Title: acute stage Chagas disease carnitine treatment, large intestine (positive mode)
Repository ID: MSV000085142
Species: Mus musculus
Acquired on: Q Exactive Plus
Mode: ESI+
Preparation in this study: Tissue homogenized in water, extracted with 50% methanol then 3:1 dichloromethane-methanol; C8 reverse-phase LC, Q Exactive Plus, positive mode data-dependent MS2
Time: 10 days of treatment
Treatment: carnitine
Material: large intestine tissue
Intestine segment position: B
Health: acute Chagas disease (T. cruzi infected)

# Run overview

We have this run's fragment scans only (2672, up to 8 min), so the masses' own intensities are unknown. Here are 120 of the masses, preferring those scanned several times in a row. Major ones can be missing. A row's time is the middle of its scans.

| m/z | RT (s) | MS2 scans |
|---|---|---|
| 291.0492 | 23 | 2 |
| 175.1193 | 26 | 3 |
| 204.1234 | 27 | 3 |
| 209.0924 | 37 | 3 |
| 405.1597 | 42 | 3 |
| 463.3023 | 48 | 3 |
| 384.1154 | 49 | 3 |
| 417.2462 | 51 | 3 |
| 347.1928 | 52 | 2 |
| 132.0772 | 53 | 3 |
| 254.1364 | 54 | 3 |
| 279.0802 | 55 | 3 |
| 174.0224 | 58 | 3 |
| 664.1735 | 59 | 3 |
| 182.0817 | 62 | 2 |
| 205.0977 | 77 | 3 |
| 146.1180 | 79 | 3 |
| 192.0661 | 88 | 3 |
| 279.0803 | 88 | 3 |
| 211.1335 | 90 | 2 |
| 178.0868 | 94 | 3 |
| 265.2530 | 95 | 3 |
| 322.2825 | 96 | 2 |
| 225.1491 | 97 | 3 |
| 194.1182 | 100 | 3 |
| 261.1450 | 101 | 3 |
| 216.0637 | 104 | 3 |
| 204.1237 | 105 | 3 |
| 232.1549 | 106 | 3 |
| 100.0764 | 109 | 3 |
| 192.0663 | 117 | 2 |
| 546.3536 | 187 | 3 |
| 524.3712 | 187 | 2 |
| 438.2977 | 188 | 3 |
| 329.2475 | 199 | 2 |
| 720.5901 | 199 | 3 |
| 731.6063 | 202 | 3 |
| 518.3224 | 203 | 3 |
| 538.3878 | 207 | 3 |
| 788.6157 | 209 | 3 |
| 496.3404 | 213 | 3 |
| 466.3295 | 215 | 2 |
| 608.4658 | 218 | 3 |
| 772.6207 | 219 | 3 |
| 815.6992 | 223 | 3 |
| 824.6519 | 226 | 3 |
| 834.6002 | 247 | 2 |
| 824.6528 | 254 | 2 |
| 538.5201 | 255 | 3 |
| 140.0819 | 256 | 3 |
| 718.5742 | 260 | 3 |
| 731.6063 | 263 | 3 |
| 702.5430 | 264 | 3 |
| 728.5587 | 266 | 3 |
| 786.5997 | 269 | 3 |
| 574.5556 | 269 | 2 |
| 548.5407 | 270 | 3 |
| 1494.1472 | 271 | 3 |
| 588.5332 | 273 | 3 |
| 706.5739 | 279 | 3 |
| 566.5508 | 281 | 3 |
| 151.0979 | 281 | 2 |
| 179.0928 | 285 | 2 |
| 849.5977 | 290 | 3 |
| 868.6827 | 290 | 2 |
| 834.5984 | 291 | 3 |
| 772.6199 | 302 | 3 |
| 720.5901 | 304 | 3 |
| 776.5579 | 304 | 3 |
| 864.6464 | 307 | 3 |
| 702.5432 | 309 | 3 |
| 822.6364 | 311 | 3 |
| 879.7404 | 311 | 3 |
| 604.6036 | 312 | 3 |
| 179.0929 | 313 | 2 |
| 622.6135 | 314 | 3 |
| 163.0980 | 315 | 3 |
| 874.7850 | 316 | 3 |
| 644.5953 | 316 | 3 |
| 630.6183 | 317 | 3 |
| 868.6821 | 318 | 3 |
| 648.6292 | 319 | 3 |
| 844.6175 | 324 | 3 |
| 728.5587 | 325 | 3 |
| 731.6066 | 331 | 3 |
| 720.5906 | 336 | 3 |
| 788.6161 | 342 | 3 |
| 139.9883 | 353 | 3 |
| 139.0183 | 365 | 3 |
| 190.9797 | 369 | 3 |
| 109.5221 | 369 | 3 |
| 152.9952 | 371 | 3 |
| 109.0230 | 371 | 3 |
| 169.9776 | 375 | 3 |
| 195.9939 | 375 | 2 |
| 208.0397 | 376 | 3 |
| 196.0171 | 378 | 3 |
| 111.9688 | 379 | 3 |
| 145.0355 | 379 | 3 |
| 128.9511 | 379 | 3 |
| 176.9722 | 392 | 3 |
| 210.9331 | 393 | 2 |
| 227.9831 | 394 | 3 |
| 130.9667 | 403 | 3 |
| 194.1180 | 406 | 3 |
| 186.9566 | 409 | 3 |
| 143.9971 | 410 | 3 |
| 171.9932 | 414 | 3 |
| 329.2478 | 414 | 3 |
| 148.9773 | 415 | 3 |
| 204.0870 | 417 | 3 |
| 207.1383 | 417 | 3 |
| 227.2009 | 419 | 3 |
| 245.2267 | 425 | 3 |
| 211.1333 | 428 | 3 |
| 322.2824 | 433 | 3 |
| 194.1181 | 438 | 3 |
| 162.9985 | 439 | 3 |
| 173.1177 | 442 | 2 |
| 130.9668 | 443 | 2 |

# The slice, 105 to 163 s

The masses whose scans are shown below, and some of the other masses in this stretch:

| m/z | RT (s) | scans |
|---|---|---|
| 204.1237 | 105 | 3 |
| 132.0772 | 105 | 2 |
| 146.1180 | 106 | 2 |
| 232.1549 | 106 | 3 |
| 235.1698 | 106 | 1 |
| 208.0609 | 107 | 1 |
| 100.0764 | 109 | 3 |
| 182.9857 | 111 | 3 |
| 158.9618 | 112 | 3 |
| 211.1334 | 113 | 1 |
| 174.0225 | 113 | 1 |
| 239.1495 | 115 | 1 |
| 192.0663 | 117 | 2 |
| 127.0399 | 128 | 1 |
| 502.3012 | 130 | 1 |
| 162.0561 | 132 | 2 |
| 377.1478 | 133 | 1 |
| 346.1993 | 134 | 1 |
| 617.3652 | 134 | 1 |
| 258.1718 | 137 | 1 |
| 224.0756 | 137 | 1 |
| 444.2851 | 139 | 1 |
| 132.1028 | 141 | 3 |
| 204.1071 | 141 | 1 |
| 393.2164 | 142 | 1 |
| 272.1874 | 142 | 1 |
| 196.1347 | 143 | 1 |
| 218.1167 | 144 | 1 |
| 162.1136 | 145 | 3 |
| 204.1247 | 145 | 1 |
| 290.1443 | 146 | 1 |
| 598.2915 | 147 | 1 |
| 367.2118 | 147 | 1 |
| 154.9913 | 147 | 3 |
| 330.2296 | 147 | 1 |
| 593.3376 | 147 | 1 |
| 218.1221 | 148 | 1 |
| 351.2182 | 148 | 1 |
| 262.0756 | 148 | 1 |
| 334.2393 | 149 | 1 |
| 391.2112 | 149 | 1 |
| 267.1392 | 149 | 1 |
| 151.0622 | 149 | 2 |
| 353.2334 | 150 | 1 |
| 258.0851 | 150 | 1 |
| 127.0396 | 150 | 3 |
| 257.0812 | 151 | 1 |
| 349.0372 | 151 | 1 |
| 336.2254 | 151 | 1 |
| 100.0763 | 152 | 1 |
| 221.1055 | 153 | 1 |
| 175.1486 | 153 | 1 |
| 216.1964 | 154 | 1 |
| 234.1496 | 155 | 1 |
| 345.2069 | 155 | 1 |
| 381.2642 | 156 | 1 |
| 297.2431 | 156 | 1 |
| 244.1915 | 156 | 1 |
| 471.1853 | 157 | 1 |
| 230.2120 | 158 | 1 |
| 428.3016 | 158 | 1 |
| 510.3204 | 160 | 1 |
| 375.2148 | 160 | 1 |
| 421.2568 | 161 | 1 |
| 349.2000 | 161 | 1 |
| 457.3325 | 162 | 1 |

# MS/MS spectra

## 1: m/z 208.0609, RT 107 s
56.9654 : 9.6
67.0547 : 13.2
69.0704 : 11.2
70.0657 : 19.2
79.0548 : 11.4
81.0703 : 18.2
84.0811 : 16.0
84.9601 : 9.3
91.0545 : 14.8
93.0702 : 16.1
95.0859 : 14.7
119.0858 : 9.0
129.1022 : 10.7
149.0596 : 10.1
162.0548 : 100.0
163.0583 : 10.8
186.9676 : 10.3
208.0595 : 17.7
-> Ion formula probably C10H10NO4+. Estimated probability 0.56.
Fragment ions: 67.0547: C5H7+; 79.0548: C6H7+; 91.0545: C7H7+; 93.0702: C7H9+; 149.0596: C9H9O2+ (CHNO2 lost); 162.0548: C9H8NO2+ (CH2O2 lost); 208.0595: precursor

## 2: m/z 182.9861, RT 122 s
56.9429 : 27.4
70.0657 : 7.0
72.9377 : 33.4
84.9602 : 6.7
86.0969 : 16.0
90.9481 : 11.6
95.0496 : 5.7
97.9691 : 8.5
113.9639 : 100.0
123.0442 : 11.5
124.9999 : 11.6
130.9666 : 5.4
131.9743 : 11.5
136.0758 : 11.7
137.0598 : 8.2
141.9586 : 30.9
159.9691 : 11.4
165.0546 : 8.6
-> Reads as inorganic or metal-containing ion. Estimated probability 0.80.

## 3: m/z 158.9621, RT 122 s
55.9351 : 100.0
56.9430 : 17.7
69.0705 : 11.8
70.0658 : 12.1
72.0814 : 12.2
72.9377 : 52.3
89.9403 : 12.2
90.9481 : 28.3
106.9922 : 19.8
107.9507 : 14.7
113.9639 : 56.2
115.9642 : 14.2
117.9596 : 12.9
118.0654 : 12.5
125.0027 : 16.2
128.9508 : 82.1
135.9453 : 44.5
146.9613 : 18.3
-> Reads as salt cluster ion. Estimated probability 0.80.

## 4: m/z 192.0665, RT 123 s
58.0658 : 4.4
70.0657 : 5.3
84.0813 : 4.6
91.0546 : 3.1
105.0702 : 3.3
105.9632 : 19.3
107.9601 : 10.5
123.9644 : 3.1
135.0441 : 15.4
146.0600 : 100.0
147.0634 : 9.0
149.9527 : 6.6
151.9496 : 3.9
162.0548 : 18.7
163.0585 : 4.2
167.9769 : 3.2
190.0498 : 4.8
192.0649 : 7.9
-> Ion C10H10NO3+, likely [M+H]+ of C10H9NO3; structure open. This scan alone may not settle the call. Estimated probability 0.85.
Ranked candidates for C10H9NO3 [M+H]+: 5-hydroxyindole-3-acetic acid, O=C(O)Cc1c[nH]c2ccc(O)cc12 (0.39); other (0.61)
Fragment ions: 135.0441: C8H7O2+ (C2H3NO lost); 146.0600: C9H8NO+ (CH2O2 lost); 162.0548: C9H8NO2+ (CH2O lost); 192.0649: precursor

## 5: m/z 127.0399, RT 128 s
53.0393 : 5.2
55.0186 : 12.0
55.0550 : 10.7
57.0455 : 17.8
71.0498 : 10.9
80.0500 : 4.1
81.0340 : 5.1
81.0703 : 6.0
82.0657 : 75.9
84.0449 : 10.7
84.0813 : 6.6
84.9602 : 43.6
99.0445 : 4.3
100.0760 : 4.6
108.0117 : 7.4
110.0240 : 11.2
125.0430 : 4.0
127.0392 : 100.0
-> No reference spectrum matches. No confident formula. By mass alone: 99.0445 C5H7O2+, 81.0340 C5H5O+, 71.0498 C4H7O+, 57.0455 C2H5N2+, 55.0550 C4H7+, 55.0186 C3H3O+, 53.0393 C4H5+.

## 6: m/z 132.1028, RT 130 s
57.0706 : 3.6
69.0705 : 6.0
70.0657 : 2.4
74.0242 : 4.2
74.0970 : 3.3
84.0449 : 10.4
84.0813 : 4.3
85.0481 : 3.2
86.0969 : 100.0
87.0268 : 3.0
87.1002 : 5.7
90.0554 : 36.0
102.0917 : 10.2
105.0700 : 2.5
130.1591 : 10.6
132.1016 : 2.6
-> Tentatively Leucine, CC(C)CC(N)C(=O)O or a related isomer (C6H13NO2, [M+H]+). Estimated probability 0.65. Class: Carboxylic acids and derivatives.
Fragment ions: 69.0705: C5H9+ (CH5NO2 lost); 74.0242: C2H4NO2+ (C4H10 lost); 84.0449: C4H6NO+; 84.0813: C5H10N+ (CH4O2 lost); 86.0969: C5H12N+ (CH2O2 lost); 90.0554: C3H8NO2+ (C3H6 lost); 102.0917: C5H12NO+ (CH2O lost); 132.1016: precursor

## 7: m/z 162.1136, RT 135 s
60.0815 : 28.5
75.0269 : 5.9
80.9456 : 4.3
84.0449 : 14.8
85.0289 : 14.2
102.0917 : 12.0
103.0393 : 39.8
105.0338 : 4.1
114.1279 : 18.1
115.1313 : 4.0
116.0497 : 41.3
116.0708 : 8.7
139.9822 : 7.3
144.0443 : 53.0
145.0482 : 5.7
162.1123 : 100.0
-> Ion formula probably C7H16NO3+.

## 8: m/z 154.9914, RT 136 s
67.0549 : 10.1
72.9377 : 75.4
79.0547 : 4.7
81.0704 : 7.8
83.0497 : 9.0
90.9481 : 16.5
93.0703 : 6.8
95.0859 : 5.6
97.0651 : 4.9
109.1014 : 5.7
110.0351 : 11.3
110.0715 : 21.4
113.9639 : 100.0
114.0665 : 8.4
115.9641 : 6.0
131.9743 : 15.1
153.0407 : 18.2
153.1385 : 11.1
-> Reads as iron adduct ion (FeC4H7N2O+). Estimated probability 0.94.

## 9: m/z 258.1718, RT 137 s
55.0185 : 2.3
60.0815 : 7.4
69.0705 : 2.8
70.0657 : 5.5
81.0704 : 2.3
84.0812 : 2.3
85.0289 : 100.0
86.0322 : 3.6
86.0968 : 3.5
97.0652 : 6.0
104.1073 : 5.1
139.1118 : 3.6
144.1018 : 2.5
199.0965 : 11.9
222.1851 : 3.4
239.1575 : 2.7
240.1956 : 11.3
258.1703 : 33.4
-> The ion is C13H24NO4+. Estimated probability 1.00. Class: Fatty Acyls.
Fragment ions: 60.0815: C3H10N+; 70.0657: C4H8N+; 85.0289: C4H5O2+; 97.0652: C6H9O+; 104.1073: C5H14NO+; 199.0965: C10H15O4+ (C3H9N lost); 258.1703: precursor

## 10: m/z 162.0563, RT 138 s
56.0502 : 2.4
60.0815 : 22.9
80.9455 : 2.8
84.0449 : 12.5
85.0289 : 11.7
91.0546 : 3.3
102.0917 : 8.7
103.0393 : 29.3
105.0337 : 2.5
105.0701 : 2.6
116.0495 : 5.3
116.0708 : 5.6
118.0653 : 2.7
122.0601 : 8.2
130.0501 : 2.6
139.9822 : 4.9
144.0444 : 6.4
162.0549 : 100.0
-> Ion formula probably C9H8NO2+.

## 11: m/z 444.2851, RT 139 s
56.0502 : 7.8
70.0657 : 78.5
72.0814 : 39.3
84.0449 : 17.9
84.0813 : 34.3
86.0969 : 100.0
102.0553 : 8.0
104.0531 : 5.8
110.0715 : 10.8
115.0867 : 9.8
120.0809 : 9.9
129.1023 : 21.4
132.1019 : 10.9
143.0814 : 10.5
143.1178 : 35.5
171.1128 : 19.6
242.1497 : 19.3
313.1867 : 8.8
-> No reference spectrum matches. Formula candidates: C25H38N3O4+, score 0.22. By mass alone: 143.0814 C6H11N2O2+, 120.0809 C8H10N+, 115.0867 C5H11N2O+, 110.0715 C5H8N3+, 102.0553 C4H8NO2+, 86.0969 C5H12N+, 84.0813 C5H10N+, 84.0449 C4H6NO+, 72.0814 C4H10N+, 70.0657 C4H8N+, 56.0502 C3H6N+. Commonly read as 86.0969 (leucine or isoleucine immonium), 84.0813 (lysine or pipecolate immonium), 84.0449 (glutamate or glutamine fragment), though other structures fit.

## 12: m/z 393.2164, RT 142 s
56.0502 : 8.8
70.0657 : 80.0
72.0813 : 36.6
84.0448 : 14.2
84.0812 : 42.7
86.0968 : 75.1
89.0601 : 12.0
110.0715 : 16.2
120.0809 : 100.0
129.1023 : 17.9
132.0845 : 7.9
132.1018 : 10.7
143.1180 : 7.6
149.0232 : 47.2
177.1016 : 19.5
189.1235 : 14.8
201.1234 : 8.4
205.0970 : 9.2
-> Ion C19H29N4O5+, likely [M+H]+ of C19H28N4O5; structure open. Estimated probability 0.91. Class: Polypeptides.
Fragment ions: 56.0502: C3H6N+; 70.0657: C4H8N+; 72.0813: C4H10N+; 84.0448: C4H6NO+; 84.0812: C5H10N+; 86.0968: C5H12N+; 110.0715: C5H8N3+; 120.0809: C8H10N+; 129.1023: C6H13N2O+; 132.1018: C6H14NO2+; 143.1180: C7H15N2O+; 149.0232: C8H5O3+; 189.1235: C8H17N2O3+; 201.1234: C9H17N2O3+; 205.0970: C11H13N2O2+

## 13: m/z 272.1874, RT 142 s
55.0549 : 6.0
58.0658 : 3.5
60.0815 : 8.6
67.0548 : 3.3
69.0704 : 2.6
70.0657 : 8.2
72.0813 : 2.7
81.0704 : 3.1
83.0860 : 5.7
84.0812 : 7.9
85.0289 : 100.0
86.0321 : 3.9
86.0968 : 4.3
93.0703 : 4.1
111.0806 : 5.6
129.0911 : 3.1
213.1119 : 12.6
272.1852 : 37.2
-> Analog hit: CAR 5:0 | [M]+ | delta +26.0157 | +C2H2. That gives C14H26NO4+. Likely change: C2H2 more (two carbons and a double bond). The formula is firmer than the structure.
Fragment ions: 58.0658: C3H8N+; 60.0815: C3H10N+; 67.0548: C5H7+; 83.0860: C6H11+; 84.0812: C5H10N+; 85.0289: C4H5O2+; 86.0968: C5H12N+; 111.0806: C7H11O+; 213.1119: C11H17O4+ (C3H9N lost); 272.1852: precursor

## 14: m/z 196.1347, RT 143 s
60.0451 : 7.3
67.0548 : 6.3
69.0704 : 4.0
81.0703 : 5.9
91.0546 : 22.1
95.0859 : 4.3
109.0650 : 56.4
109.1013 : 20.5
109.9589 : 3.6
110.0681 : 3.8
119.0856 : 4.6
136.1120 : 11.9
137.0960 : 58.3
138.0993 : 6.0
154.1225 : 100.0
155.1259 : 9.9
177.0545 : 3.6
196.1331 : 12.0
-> The ion is C11H18NO2+. Estimated probability 1.00.
Fragment ions: 60.0451: C2H6NO+; 67.0548: C5H7+; 81.0703: C6H9+; 91.0546: C7H7+; 95.0859: C7H11+; 109.0650: C7H9O+ (C4H9NO lost); 109.1013: C8H13+ (C3H5NO2 lost); 119.0856: C9H11+ (C2H7NO2 lost); 136.1120: C9H14N+ (C2H4O2 lost); 137.0960: C9H13O+ (C2H5NO lost); 154.1225: C9H16NO+ (C2H2O lost); 196.1331: precursor

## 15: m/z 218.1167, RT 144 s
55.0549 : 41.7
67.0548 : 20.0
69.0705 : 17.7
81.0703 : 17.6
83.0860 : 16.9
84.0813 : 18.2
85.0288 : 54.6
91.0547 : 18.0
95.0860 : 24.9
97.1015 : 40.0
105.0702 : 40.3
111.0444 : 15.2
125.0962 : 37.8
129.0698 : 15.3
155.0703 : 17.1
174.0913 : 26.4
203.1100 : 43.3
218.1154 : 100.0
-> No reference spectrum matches. No confident formula. By mass alone: 129.0698 C10H9+, 111.0444 C6H7O2+, 105.0702 C8H9+, 97.1015 C7H13+, 95.0860 C7H11+, 91.0547 C7H7+, 85.0288 C4H5O2+, 84.0813 C5H10N+, 83.0860 C6H11+, 81.0703 C6H9+, 69.0705 C5H9+, 67.0548 C5H7+, 55.0549 C4H7+. Commonly read as 91.0547 (benzyl or tropylium), 84.0813 (lysine or pipecolate immonium), though other structures fit.

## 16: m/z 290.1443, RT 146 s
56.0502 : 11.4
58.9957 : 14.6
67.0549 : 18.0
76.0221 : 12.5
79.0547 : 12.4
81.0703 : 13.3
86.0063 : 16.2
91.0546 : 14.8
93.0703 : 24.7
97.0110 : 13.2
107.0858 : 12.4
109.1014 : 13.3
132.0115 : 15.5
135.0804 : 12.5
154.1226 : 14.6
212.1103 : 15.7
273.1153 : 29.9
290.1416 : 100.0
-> Ion C13H24NO4S+, likely [M+H]+ of C13H23NO4S; structure open. Estimated probability 0.98. Class: Carboxylic acids and derivatives.
Ranked candidates for C13H23NO4S [M+H]+: COC(=O)CCCCCCCC1NC(C(=O)O)CS1 (in silico) (0.19); other (0.81)
Fragment ions: 56.0502: C3H6N+; 58.9957: C2H3S+; 67.0549: C5H7+; 76.0221: C2H6NS+; 79.0547: C6H7+; 81.0703: C6H9+; 86.0063: C3H4NS+; 91.0546: C7H7+; 93.0703: C7H9+; 97.0110: C5H5S+; 107.0858: C8H11+; 109.1014: C8H13+; 132.0115: C4H6NO2S+; 135.0804: C9H11O+; 154.1226: C9H16NO+; 212.1103: C11H18NOS+ (C2H6O3 lost); 273.1153: C13H21O4S+ (NH3 lost); 290.1416: precursor

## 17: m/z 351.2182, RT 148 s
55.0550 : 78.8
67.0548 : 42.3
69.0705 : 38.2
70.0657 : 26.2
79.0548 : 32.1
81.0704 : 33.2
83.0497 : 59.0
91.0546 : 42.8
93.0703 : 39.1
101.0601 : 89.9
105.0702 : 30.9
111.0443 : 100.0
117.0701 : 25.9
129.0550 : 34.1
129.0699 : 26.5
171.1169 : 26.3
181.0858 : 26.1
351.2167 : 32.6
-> C20H30O5, [M+H]+, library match (level 2). SMILES CCC=CCC(O)C=CC1C(O)CC2OC(=CCCCC(=O)O)CC21. Compound class: Hydroxy acids and derivatives.
Fragment ions: 55.0550: C4H7+; 67.0548: C5H7+; 69.0705: C5H9+; 79.0548: C6H7+; 81.0704: C6H9+; 83.0497: C5H7O+; 91.0546: C7H7+; 93.0703: C7H9+; 101.0601: C5H9O2+; 105.0702: C8H9+; 111.0443: C6H7O2+; 117.0701: C9H9+; 129.0550: C6H9O3+; 129.0699: C10H9+; 171.1169: C13H15+; 181.0858: C10H13O3+; 351.2167: precursor

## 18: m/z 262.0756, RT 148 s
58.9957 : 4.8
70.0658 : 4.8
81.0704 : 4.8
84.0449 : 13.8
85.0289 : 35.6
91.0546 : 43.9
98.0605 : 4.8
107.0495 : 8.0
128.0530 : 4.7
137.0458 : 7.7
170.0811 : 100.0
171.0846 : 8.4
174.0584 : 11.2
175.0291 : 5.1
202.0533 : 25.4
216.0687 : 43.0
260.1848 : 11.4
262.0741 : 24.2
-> The ion is C10H16NO5S+. Estimated probability 0.97. Class: Carboxylic acids and derivatives.
Ranked candidates for C10H17NO6S [M+H-H2O]+: O=C(O)CCCC(NC(CCS)C(=O)O)C(=O)O (0.06); CSCCC(NC(CCC(=O)O)C(=O)O)C(=O)O (0.04); other (0.90)
Fragment ions: 58.9957: C2H3S+; 70.0658: C4H8N+; 81.0704: C6H9+; 84.0449: C4H6NO+; 85.0289: C4H5O2+; 91.0546: C7H7+; 98.0605: C5H8NO+; 107.0495: C7H7O+; 128.0530: C6H10NS+; 137.0458: C4H9O5+; 170.0811: C8H12NO3+ (C2H4O2S lost); 174.0584: C7H12NO2S+ (C3H4O3 lost); 202.0533: C8H12NO3S+ (C2H4O2 lost); 216.0687: C9H14NO3S+ (CH2O2 lost); 262.0741: precursor

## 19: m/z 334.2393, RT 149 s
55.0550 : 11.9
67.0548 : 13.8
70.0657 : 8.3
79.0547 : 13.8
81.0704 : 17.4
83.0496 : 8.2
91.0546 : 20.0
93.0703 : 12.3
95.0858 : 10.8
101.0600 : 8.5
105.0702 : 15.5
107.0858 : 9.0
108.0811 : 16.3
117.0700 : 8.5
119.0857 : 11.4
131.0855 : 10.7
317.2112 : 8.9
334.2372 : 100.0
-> Ion formula probably C20H32NO3+. Estimated probability 0.74.
Fragment ions: 55.0550: C4H7+; 67.0548: C5H7+; 70.0657: C4H8N+; 79.0547: C6H7+; 81.0704: C6H9+; 83.0496: C5H7O+; 91.0546: C7H7+; 93.0703: C7H9+; 95.0858: C7H11+; 101.0600: C5H9O2+; 105.0702: C8H9+; 107.0858: C8H11+; 108.0811: C7H10N+; 117.0700: C9H9+; 119.0857: C9H11+; 131.0855: C10H11+; 317.2112: C20H29O3+ (NH3 lost); 334.2372: precursor

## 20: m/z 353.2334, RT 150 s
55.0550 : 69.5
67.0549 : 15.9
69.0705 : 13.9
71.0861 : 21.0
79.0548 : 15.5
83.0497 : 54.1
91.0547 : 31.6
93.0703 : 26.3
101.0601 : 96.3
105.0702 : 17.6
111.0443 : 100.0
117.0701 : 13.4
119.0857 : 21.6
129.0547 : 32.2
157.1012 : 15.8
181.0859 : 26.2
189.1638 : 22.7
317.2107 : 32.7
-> The ion is C20H33O5+. Estimated probability 1.00.
Fragment ions: 55.0550: C4H7+; 67.0549: C5H7+; 69.0705: C5H9+; 71.0861: C5H11+; 79.0548: C6H7+; 83.0497: C5H7O+; 91.0547: C7H7+; 93.0703: C7H9+; 101.0601: C5H9O2+; 105.0702: C8H9+; 111.0443: C6H7O2+; 117.0701: C9H9+; 119.0857: C9H11+; 129.0547: C6H9O3+; 157.1012: C12H13+; 181.0859: C10H13O3+; 189.1638: C14H21+; 317.2107: C20H29O3+ (2 H2O lost)

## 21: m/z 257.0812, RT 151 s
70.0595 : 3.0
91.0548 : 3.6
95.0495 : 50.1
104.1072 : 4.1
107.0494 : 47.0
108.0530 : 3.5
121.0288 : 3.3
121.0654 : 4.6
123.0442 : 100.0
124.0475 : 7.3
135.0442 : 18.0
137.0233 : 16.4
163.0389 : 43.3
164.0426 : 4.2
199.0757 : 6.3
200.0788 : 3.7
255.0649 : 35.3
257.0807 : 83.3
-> Neutral formula C15H12O4 ([M+H]+); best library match Dihydrodaidzein, SMILES O=C1c2ccc(O)cc2OCC1c1ccc(O)cc1. A positional isomer or stereoisomer could give the same spectrum. Compound class: Phenylpropanoids and polyketides / Isoflavonoids.
Fragment ions: 91.0548: C7H7+ benzyl/tropylium; 95.0495: C6H7O+; 107.0494: C7H7O+; 121.0288: C7H5O2+; 121.0654: C8H9O+; 123.0442: C7H7O2+; 135.0442: C8H7O2+; 137.0233: C7H5O3+; 163.0389: C9H7O3+ (C6H6O lost); 199.0757: C13H11O2+ (C2H2O2 lost); 257.0807: precursor

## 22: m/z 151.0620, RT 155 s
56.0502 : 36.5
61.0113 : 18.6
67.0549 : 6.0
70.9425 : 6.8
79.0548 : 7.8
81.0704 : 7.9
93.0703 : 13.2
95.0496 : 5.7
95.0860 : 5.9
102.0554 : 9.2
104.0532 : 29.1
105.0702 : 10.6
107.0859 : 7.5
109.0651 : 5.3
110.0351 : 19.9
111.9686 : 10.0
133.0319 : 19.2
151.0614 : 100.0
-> The ion is C6H7N4O+.

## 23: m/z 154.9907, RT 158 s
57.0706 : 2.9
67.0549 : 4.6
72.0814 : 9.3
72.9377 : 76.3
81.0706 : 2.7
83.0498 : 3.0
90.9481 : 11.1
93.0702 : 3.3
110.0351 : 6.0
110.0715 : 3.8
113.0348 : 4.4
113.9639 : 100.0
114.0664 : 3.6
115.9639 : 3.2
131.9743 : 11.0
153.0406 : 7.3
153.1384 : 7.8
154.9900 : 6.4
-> Reads as iron adduct ion (FeC4H7N2O+). Estimated probability 0.94.

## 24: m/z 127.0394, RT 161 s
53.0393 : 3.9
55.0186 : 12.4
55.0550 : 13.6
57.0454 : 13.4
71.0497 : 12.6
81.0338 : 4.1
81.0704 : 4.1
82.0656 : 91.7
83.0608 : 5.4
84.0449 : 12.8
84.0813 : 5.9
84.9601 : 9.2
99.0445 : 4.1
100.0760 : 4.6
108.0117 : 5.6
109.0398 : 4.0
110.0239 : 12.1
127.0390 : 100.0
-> Ion formula probably C6H7O3+.

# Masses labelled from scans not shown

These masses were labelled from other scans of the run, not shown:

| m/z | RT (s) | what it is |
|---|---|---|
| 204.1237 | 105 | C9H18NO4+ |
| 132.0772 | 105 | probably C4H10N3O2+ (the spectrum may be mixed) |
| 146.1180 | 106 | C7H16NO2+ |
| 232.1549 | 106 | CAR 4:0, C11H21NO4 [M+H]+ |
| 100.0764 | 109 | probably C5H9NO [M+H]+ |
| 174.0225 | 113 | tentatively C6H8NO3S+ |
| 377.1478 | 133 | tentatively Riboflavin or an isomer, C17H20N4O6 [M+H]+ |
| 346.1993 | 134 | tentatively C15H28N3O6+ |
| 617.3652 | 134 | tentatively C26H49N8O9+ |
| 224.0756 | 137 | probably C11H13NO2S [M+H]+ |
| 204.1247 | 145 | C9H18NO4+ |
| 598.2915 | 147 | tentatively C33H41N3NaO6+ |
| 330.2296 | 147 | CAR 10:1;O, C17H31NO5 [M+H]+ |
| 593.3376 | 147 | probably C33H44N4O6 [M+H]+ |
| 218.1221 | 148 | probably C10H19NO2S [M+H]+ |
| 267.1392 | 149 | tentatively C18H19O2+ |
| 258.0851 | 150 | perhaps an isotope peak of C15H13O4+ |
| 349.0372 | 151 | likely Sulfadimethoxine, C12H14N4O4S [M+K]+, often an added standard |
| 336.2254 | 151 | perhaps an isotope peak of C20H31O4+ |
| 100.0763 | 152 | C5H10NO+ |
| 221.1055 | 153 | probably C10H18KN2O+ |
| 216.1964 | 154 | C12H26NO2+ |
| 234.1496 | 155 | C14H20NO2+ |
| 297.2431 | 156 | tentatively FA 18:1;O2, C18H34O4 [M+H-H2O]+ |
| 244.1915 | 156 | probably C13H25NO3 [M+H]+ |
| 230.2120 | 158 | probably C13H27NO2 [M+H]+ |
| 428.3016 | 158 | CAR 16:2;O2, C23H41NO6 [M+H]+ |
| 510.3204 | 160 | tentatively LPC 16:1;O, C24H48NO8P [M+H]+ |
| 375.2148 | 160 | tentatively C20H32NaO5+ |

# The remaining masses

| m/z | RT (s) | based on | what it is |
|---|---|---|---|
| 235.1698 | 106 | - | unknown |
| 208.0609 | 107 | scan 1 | tentatively C10H10NO4+ |
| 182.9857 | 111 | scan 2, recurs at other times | probably an inorganic or metal-containing ion (perhaps background, or a peak's tail) |
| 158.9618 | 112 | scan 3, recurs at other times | probably a salt cluster ion (perhaps background, or a peak's tail) |
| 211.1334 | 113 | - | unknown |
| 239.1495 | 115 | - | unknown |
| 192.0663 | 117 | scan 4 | probably C10H9NO3 [M+H]+ |
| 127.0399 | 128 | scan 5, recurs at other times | unknown (perhaps background, or a peak's tail) |
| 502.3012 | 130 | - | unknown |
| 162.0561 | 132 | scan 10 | tentatively C9H8NO2+ |
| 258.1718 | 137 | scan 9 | C13H24NO4+ |
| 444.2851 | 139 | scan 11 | unknown |
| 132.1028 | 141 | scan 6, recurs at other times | tentatively Leucine or an isomer, C6H13NO2 [M+H]+ (perhaps background, or a peak's tail) |
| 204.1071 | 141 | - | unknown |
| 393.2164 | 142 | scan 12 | probably C19H28N4O5 [M+H]+ |
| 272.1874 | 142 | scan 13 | C14H26NO4+ |
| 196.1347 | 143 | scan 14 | C11H18NO2+ |
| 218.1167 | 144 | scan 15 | unknown |
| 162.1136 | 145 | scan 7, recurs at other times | tentatively C7H16NO3+ (perhaps background, or a peak's tail) |
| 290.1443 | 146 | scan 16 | probably C13H23NO4S [M+H]+ |
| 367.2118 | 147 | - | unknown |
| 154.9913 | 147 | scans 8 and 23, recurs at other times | probably an iron adduct ion (perhaps background, or a peak's tail) |
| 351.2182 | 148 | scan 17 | putatively CCC=CCC(O)C=CC1C(O)CC2OC(=CCCCC(=O)O)CC21, C20H30O5 [M+H]+ |
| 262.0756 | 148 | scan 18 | C10H16NO5S+ |
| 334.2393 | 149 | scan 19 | tentatively C20H32NO3+ |
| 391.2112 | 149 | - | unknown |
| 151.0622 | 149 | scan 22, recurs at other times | probably C6H7N4O+ (perhaps background, or a peak's tail) |
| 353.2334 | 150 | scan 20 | C20H33O5+ |
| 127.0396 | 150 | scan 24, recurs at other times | tentatively C6H7O3+ (perhaps background, or a peak's tail) |
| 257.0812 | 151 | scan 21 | putatively Dihydrodaidzein, C15H12O4 [M+H]+ |
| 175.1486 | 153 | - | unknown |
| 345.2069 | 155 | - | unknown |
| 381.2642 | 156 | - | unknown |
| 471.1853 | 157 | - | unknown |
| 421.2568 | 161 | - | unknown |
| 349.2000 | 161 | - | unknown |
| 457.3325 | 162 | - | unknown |